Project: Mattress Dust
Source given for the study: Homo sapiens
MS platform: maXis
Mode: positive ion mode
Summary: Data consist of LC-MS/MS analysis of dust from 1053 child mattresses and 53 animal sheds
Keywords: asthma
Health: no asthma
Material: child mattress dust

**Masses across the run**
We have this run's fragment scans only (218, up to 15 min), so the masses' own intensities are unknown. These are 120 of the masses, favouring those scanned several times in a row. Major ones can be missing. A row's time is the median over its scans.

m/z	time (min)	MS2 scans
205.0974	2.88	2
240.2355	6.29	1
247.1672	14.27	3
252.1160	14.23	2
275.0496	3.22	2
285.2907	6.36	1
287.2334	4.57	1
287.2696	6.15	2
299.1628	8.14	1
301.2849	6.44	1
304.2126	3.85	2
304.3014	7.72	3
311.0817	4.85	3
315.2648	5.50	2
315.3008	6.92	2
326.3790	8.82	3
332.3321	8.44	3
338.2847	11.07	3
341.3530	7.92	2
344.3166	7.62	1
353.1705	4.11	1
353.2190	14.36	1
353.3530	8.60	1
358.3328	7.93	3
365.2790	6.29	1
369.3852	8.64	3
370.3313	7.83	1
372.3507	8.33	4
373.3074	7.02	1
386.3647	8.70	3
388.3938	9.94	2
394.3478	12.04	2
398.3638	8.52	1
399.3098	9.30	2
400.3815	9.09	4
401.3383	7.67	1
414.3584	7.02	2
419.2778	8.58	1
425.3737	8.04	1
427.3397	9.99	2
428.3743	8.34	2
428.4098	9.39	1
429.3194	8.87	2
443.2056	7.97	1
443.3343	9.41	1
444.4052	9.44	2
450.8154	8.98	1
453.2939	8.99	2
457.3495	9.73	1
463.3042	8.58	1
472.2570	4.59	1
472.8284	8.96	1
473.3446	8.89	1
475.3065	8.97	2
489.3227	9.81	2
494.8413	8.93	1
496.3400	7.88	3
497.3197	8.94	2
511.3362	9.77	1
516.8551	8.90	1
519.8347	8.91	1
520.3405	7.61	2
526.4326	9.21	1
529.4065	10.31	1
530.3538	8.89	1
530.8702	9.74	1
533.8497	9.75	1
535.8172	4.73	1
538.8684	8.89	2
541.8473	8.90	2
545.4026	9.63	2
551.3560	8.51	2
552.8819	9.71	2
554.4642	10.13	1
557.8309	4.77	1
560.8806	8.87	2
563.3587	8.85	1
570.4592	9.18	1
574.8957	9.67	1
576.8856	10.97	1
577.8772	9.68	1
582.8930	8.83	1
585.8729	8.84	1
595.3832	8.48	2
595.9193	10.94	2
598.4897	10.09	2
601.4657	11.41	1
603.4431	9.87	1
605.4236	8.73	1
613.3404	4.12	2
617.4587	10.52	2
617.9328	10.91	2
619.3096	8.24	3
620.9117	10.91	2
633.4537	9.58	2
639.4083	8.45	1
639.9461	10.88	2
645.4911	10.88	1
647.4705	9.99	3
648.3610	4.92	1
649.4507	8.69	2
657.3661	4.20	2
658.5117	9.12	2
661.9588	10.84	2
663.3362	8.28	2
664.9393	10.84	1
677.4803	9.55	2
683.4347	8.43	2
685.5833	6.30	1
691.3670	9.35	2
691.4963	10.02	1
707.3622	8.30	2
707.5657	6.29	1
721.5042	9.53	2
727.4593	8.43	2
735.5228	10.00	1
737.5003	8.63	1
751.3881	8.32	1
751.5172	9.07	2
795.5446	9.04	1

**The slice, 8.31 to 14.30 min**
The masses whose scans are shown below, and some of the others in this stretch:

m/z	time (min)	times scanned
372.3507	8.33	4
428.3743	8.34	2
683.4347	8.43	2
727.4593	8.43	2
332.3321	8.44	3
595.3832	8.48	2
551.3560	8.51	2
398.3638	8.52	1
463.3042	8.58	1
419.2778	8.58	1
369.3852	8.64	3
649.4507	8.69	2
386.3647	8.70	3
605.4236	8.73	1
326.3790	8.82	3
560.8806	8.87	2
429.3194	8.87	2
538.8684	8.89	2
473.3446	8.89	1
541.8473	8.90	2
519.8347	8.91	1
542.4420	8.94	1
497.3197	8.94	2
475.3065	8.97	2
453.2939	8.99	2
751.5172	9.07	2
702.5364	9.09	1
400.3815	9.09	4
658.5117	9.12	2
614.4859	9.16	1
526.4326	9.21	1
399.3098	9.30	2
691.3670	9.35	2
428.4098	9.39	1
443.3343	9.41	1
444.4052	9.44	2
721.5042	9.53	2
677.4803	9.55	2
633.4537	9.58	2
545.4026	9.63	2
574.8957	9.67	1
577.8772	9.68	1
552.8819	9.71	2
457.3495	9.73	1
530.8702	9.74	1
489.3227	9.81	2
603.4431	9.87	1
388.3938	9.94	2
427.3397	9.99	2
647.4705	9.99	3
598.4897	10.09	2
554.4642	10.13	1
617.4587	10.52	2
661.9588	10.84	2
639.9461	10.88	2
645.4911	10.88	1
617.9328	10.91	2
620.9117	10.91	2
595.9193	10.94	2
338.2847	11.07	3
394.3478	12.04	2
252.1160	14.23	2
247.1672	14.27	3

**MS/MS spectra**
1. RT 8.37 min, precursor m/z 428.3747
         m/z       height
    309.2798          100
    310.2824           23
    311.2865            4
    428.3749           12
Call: [M]+ of C25H50NO4; a weak lead is CCCCCCCCC=CCCCCCCCC(=O)OCC[N+](C)(CCO)CCO or something close to it.
Peak formulas, by exact mass: 428.3749 C25H50NO4+ (precursor); 309.2798 C20H37O2+ loss of C5H13NO2

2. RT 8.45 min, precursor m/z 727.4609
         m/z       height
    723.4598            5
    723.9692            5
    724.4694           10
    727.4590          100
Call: Ion formula C37H68NaO12+; adduct and structure open. Another ion of the same compound would help confirm this.

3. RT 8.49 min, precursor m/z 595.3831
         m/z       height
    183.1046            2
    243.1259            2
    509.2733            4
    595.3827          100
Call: Ion formula C33H55O9+; adduct and structure open. A better scan would help confirm this.
Peak formulas, by exact mass: 595.3827 C33H55O9+ (precursor); 509.2733 C27H41O9+ loss of C6H14

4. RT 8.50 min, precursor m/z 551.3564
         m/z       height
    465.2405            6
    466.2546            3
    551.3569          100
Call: Ion formula probably C31H51O8+. A better scan would help confirm this.

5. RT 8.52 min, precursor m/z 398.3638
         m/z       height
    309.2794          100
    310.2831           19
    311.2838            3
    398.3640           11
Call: [M]+ of C24H48NO3; a weak lead is CCCCCCCCC=CCCCCCCCC(=O)OCC[N+](C)(C)CCO or something close to it.
Peak formulas, by exact mass: 398.3640 C24H48NO3+ (precursor); 309.2794 C20H37O2+ loss of C4H11NO

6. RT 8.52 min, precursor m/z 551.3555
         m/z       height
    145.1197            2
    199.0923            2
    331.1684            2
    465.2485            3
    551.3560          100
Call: Ion formula probably C31H51O8+. A better scan would help confirm this.

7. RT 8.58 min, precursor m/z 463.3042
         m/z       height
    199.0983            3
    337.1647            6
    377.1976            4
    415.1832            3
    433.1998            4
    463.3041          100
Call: [M+Na]+ of C25H44O6; a weak lead is CCCCCCC(C)(C)c1ccc(OCCOCCOCCOCCOCCO)cc1 or something close to it. Another ion of the same compound would help confirm this.
Peak formulas, by exact mass: 463.3041 C25H44NaO6+ (precursor); 377.1976 C19H30NaO6+ loss of C6H14; 337.1647 C16H26NaO6+ loss of C9H18; 199.0983 C10H15O4+

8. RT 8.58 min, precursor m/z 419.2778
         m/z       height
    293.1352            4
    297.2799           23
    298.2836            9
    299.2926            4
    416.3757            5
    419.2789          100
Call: Ion formula probably C23H40NaO5+. Another ion of the same compound would help confirm this.
Peak formulas, by exact mass: 419.2789 C23H40NaO5+ (precursor); 299.2926 C19H39O2+ loss of C4HNaO3; 297.2799 C19H37O2+ loss of C4H3NaO3; 293.1352 C14H22NaO5+ loss of C9H18

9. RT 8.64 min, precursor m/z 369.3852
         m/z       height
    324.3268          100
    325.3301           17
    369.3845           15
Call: [M+H]+ of C23H48N2O; probably Stearamidopropyl dimethylamine, CCCCCCCCCCCCCCCCCC(=O)NCCCN(C)C or a near isomer. Class: Fatty Acyls.
Peak formulas, by exact mass: 369.3845 C23H49N2O+ (precursor); 324.3268 C21H42NO+ loss of C2H7N

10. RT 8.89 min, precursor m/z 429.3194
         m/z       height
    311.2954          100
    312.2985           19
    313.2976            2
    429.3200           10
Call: [M+Na]+ of C22H46O6; a weak lead is Laureth-5, CCCCCCCCCCCCOCCOCCOCCOCCOCCO or something close to it. Class: Organooxygen compounds. Another ion of the same compound would help confirm this.
Peak formulas, by exact mass: 429.3200 C22H46NaO6+ (precursor); 311.2954 C20H39O2+

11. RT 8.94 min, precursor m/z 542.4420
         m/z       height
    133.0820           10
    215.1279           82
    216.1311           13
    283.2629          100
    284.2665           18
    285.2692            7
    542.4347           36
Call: Ion formula probably C31H60NO6+.
Candidates for C31H60NO6 [M]+, with the chance of each: 0.15 CCCCCCCCCCCCCCCC(=O)OCC[N+](C)(C)CCOC(=O)CCCCCCCC(=O)O (in silico); 0.85 none of these
Peak formulas, by exact mass: 542.4347 C31H60NO6+ (precursor); 283.2629 C18H35O2+; 215.1279 C11H19O4+

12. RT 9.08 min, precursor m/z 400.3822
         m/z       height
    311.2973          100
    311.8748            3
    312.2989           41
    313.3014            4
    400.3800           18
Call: [M]+ of C24H50NO3; a weak lead is 2-hydroxyethyl-dimethyl-(2-octadecanoyloxyethyl)azanium, CCCCCCCCCCCCCCCCCC(=O)OCC[N+](C)(C)CCO or something close to it.
Peak formulas, by exact mass: 400.3800 C24H50NO3+ (precursor); 311.2973 C20H39O2+ loss of C4H11NO

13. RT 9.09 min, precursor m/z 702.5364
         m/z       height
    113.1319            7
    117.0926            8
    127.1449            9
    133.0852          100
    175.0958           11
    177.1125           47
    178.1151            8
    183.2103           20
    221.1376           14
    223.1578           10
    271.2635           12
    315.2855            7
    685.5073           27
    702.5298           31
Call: [M+NH4]+ of C35H72O12; a weak lead is CCCCCCCCCCCCCOCCOCCOCCOCCOCCOCCOCCOCCOCCOCCOCCO or something close to it.
Candidates for C35H72O12 [M+NH4]+, with the chance of each: 0.41 CCCCCCCCCCCCCOCCOCCOCCOCCOCCOCCOCCOCCOCCOCCOCCO; 0.07 CC(C)CCCCCCCCCCOCCOCCOCCOCCOCCOCCOCCOCCOCCOCCOCCO; 0.52 none of these
Peak formulas, by exact mass: 702.5298 C35H76NO12+ (precursor); 685.5073 C35H73O12+ loss of NH3; 315.2855 C19H39O3+; 271.2635 C17H35O2+; 221.1376 C10H21O5+; 183.2103 C13H27+; 177.1125 C8H17O4+; 175.0958 C8H15O4+; 133.0852 C6H13O3+; 117.0926 C6H13O2+; 113.1319 C8H17+

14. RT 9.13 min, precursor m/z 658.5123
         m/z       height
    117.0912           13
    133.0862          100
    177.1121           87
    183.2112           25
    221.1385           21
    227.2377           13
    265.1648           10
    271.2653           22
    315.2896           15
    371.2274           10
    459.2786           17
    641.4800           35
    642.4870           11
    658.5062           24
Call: [M+NH4]+ of C33H68O11; a weak lead is C13-Alcohol-10-ethoxylate, CCCCCCCCCCCCCOCCOCCOCCOCCOCCOCCOCCOCCOCCOCCO or something close to it.
Candidates for C33H68O11 [M+NH4]+, with the chance of each: 0.41 C13-Alcohol-10-ethoxylate, CCCCCCCCCCCCCOCCOCCOCCOCCOCCOCCOCCOCCOCCOCCO; 0.04 CC(C)CCCCCCCCCCOCCOCCOCCOCCOCCOCCOCCOCCOCCOCCO; 0.55 none of these
Peak formulas, by exact mass: 658.5062 C33H72NO11+ (precursor); 641.4800 C33H69O11+ loss of NH3; 459.2786 C20H43O11+ loss of C13H29N; 371.2274 C16H35O9+; 315.2896 C19H39O3+; 271.2653 C17H35O2+; 265.1648 C12H25O6+; 227.2377 C15H31O+; 221.1385 C10H21O5+; 183.2112 C13H27+; 177.1121 C8H17O4+; 133.0862 C6H13O3+; 117.0912 C6H13O2+

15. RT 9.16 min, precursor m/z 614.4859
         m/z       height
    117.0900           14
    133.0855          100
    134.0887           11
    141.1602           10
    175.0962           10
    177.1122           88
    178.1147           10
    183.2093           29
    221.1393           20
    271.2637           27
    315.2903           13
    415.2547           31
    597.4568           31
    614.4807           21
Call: Ion C31H68NO10+, likely [M+NH4]+ of C31H64O10; structure open.
Candidates for C31H64O10 [M+NH4]+, with the chance of each: 0.37 CCCCCCCCCCCCCOCCOCCOCCOCCOCCOCCOCCOCCOCCO; 0.06 CC(C)CCCCCCCCCCOCCOCCOCCOCCOCCOCCOCCOCCOCCO; 0.04 CCCCCCCCCCC(C)COCCOCCOCCOCCOCCOCCOCCOCCOCCO; 0.53 none of these
Peak formulas, by exact mass: 614.4807 C31H68NO10+ (precursor); 597.4568 C31H65O10+ loss of NH3; 415.2547 C18H39O10+ loss of C13H29N; 315.2903 C19H39O3+; 271.2637 C17H35O2+; 221.1393 C10H21O5+; 183.2093 C13H27+; 177.1122 C8H17O4+; 175.0962 C8H15O4+; 133.0855 C6H13O3+; 117.0900 C6H13O2+

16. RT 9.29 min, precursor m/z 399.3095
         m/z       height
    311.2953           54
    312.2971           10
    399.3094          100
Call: [M+Na]+ of C21H44O5; a weak lead is 2-[2-[2-(2-tridecan-7-yloxyethoxy)ethoxy]ethoxy]ethanol, CCCCCCC(CCCCCC)OCCOCCOCCOCCO or something close to it. Class: Organooxygen compounds. Another ion of the same compound would help confirm this.
Peak formulas, by exact mass: 399.3094 C21H44NaO5+ (precursor); 311.2953 C20H39O2+

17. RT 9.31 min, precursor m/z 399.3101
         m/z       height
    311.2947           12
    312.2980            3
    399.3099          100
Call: [M+Na]+ of C21H44O5; a weak lead is 2-[2-[2-(2-tridecan-7-yloxyethoxy)ethoxy]ethoxy]ethanol, CCCCCCC(CCCCCC)OCCOCCOCCOCCO or something close to it. Another ion of the same compound would help confirm this.
Peak formulas, by exact mass: 399.3099 C21H44NaO5+ (precursor); 311.2947 C20H39O2+

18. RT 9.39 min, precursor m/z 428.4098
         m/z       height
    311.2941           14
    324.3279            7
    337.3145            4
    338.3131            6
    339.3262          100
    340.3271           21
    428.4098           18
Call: Ion C26H54NO3+, likely [M]+ of C26H54NO3; structure open.
Candidates for C26H54NO3 [M]+, with the chance of each: 0.17 CCCCCCCCCCCCCCCCCCCC(=O)OCC[N+](C)(C)CCO (in silico); 0.83 none of these
Peak formulas, by exact mass: 428.4098 C26H54NO3+ (precursor); 339.3262 C22H43O2+ loss of C4H11NO; 324.3279 C21H42NO+ loss of C5H12O2; 311.2941 C20H39O2+ loss of C6H15NO

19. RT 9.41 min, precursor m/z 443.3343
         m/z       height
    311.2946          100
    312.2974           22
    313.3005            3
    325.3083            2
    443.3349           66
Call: Ion C23H48NaO6+, likely [M+Na]+ of C23H48O6; structure open. Another ion of the same compound would help confirm this.
Peak formulas, by exact mass: 443.3349 C23H48NaO6+ (precursor); 311.2946 C20H39O2+

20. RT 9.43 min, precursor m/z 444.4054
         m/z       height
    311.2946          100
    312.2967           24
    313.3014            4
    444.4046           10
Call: Ion formula probably C26H54NO4+.
Candidates for C26H54NO4 [M]+, with the chance of each: 0.11 CCCCCCCCCCCCCCCCCC(=O)OCC[N+](C)(C)CCOCCO (in silico); 0.89 none of these
Peak formulas, by exact mass: 444.4046 C26H54NO4+ (precursor); 311.2946 C20H39O2+ loss of C6H15NO2

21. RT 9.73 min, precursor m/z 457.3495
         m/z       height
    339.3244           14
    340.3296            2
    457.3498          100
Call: Ion formula probably C24H50NaO6+. Another ion of the same compound would help confirm this.
Peak formulas, by exact mass: 457.3498 C24H50NaO6+ (precursor); 339.3244 C22H43O2+

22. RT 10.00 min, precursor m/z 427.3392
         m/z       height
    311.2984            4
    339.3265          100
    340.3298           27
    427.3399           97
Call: [M+Na]+ of C23H48O5; a weak lead is 2-[2-[2-(2-pentadecoxyethoxy)ethoxy]ethoxy]ethanol, CCCCCCCCCCCCCCCOCCOCCOCCOCCO or something close to it. Another ion of the same compound would help confirm this.
Peak formulas, by exact mass: 427.3399 C23H48NaO5+ (precursor); 339.3265 C22H43O2+

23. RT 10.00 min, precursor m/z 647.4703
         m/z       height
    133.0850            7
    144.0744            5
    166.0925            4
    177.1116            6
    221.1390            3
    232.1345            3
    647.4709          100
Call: Ion C33H68NaO10+, likely [M+Na]+ of C33H68O10; structure open.
Candidates for C33H68O10 [M+Na]+, with the chance of each: 0.39 CCCCCCCCCCCCCCCOCCOCCOCCOCCOCCOCCOCCOCCOCCO; 0.12 CCCCCCCCCCCCCOCCOCCOCCOCCOCCOCCOCCOCCOCCOCC; 0.05 CCCCCCCCCCCCOCC(C)OCC(C)OCC(C)OCCOCCOCCOCCOCCOCCO; 0.44 none of these
Peak formulas, by exact mass: 647.4709 C33H68NaO10+ (precursor); 221.1390 C10H21O5+; 177.1116 C8H17O4+; 133.0850 C6H13O3+

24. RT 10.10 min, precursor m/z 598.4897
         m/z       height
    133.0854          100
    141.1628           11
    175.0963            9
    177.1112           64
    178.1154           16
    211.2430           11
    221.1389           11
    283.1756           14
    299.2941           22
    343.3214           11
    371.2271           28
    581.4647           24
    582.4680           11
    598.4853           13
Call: [M+NH4]+ of C31H64O9; a weak lead is CCCCCCCCCCCCCCCOCCOCCOCCOCCOCCOCCOCCOCCO or something close to it.
Candidates for C31H64O9 [M+NH4]+, with the chance of each: 0.41 CCCCCCCCCCCCCCCOCCOCCOCCOCCOCCOCCOCCOCCO; 0.59 none of these
Peak formulas, by exact mass: 598.4853 C31H68NO9+ (precursor); 581.4647 C31H65O9+ loss of NH3; 371.2271 C16H35O9+; 299.2941 C19H39O2+; 283.1756 C12H27O7+; 211.2430 C15H31+; 175.0963 C8H15O4+; 141.1628 C10H21+

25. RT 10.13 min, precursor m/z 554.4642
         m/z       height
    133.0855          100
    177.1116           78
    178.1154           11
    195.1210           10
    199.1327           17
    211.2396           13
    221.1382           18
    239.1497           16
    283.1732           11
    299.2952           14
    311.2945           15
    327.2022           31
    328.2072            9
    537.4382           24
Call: [M+NH4]+ of C29H60O8; a weak lead is CCCCCCCCCCCCCCCOCCOCCOCCOCCOCCOCCOCCO or something close to it.
Peak formulas, by exact mass: 537.4382 C29H61O8+ loss of NH3; 327.2022 C14H31O8+; 299.2952 C19H39O2+; 283.1732 C12H27O7+; 239.1497 C10H23O6+; 211.2396 C15H31+; 199.1327 C11H19O3+; 195.1210 C8H19O5+

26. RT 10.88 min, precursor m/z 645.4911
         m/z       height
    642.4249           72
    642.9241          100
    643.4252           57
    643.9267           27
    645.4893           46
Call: Ion formula probably C34H70NaO9+. Another ion of the same compound would help confirm this. Much of the strong signal is not assigned to this ion.

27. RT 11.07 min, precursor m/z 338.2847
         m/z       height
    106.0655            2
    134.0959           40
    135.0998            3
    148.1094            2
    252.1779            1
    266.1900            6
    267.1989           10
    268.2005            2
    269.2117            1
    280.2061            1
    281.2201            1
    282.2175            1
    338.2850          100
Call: [M+H]+ of C24H35N, probably CC(C)(C)CC(C)(C)c1ccc(Nc2ccc(C(C)(C)C)cc2)cc1. Class: Benzene and substituted derivatives.
Candidates for C24H35N [M+H]+, with the chance of each: 0.75 CC(C)(C)CC(C)(C)c1ccc(Nc2ccc(C(C)(C)C)cc2)cc1; 0.25 none of these
Peak formulas, by exact mass: 338.2850 C24H36N+ (precursor); 266.1900 C19H24N+ from *C(C)(C)c1ccc(Nc2ccc(C(C)(C)C)cc2)cc1; 134.0959 C9H12N+; 106.0655 C7H8N+

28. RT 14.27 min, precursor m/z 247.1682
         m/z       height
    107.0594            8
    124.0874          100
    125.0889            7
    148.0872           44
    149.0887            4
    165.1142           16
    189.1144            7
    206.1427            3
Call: Ion formula probably C12H19N6+.
Peak formulas, by exact mass: 189.1144 C10H13N4+ loss of C2H6N2; 165.1142 C8H13N4+ loss of C4H6N2; 148.0872 C8H10N3+ loss of C4H9N3; 124.0874 C6H10N3+ loss of C6H9N3; 107.0594 C6H7N2+ loss of C6H12N4

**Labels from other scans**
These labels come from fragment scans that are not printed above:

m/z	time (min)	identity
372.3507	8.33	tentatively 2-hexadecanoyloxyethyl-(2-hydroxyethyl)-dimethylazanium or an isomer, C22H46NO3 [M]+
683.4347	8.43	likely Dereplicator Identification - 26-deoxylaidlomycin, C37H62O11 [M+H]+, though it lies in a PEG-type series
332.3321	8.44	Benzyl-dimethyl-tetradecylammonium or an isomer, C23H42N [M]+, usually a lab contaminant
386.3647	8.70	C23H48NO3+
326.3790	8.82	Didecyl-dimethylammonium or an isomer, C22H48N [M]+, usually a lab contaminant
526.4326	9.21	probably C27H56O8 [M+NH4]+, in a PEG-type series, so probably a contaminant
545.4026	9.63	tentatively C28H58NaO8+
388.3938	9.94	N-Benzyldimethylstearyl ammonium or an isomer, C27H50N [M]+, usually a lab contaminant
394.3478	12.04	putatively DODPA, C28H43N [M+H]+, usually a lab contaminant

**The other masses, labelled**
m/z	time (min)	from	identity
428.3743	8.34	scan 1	tentatively CCCCCCCCC=CCCCCCCCC(=O)OCC[N+](C)(CCO)CCO or an isomer, C25H50NO4 [M]+, usually a lab contaminant
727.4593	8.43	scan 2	probably C37H68NaO12+, in a PEG-type series, so probably a contaminant
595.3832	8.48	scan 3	probably C33H55O9+, in a PEG-type series, so probably a contaminant
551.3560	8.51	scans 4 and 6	tentatively C31H51O8+, in a PEG-type series, so probably a contaminant
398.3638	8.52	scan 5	tentatively CCCCCCCCC=CCCCCCCCC(=O)OCC[N+](C)(C)CCO or an isomer, C24H48NO3 [M]+, usually a lab contaminant
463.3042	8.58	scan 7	tentatively CCCCCCC(C)(C)c1ccc(OCCOCCOCCOCCOCCO)cc1 or an isomer, C25H44O6 [M+Na]+, usually a lab contaminant
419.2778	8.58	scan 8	tentatively C23H40NaO5+
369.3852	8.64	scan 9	likely Stearamidopropyl dimethylamine or an isomer, C23H48N2O [M+H]+, usually a lab contaminant
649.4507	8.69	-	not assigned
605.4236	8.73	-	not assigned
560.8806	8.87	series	likely an ethoxylated polymer, one of a series 44.026 Da apart in neutral mass
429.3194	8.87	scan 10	tentatively Laureth-5 or an isomer, C22H46O6 [M+Na]+, usually a lab contaminant
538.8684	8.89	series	likely an ethoxylated polymer, one of a series 44.026 Da apart in neutral mass
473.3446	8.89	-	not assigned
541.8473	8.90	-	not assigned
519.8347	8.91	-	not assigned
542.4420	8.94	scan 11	tentatively C31H60NO6+
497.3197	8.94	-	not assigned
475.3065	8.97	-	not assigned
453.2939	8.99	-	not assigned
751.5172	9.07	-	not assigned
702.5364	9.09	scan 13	tentatively CCCCCCCCCCCCCOCCOCCOCCOCCOCCOCCOCCOCCOCCOCCOCCO or an isomer, C35H72O12 [M+NH4]+, usually a lab contaminant
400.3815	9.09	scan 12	tentatively 2-hydroxyethyl-dimethyl-(2-octadecanoyloxyethyl)azanium or an isomer, C24H50NO3 [M]+, usually a lab contaminant
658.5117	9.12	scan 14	tentatively C13-Alcohol-10-ethoxylate or an isomer, C33H68O11 [M+NH4]+, usually a lab contaminant
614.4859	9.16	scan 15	probably C31H64O10 [M+NH4]+, in a PEG-type series, so probably a contaminant
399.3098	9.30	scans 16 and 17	tentatively 2-[2-[2-(2-tridecan-7-yloxyethoxy)ethoxy]ethoxy]ethanol or an isomer, C21H44O5 [M+Na]+, usually a lab contaminant
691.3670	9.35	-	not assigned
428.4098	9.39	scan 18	probably C26H54NO3 [M]+
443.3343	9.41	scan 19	probably C23H48O6 [M+Na]+
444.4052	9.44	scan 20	tentatively C26H54NO4+
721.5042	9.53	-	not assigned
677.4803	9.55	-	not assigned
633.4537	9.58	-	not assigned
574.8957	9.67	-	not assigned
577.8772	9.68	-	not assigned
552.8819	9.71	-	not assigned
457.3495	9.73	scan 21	tentatively C24H50NaO6+
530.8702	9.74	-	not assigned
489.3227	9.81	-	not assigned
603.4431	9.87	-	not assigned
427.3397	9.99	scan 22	tentatively 2-[2-[2-(2-pentadecoxyethoxy)ethoxy]ethoxy]ethanol or an isomer, C23H48O5 [M+Na]+, usually a lab contaminant
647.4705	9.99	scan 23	probably C33H68O10 [M+Na]+
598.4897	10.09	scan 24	tentatively CCCCCCCCCCCCCCCOCCOCCOCCOCCOCCOCCOCCOCCO or an isomer, C31H64O9 [M+NH4]+, usually a lab contaminant
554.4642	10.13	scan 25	tentatively CCCCCCCCCCCCCCCOCCOCCOCCOCCOCCOCCOCCO or an isomer, C29H60O8 [M+NH4]+, usually a lab contaminant
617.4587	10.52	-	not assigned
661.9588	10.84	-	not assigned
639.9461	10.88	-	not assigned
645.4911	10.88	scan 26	tentatively C34H70NaO9+ (the spectrum may be mixed)
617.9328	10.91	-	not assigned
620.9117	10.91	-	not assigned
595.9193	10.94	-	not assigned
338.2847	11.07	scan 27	likely CC(C)(C)CC(C)(C)c1ccc(Nc2ccc(C(C)(C)C)cc2)cc1, C24H35N [M+H]+, usually a lab contaminant
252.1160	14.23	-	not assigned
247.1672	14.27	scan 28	tentatively C12H19N6+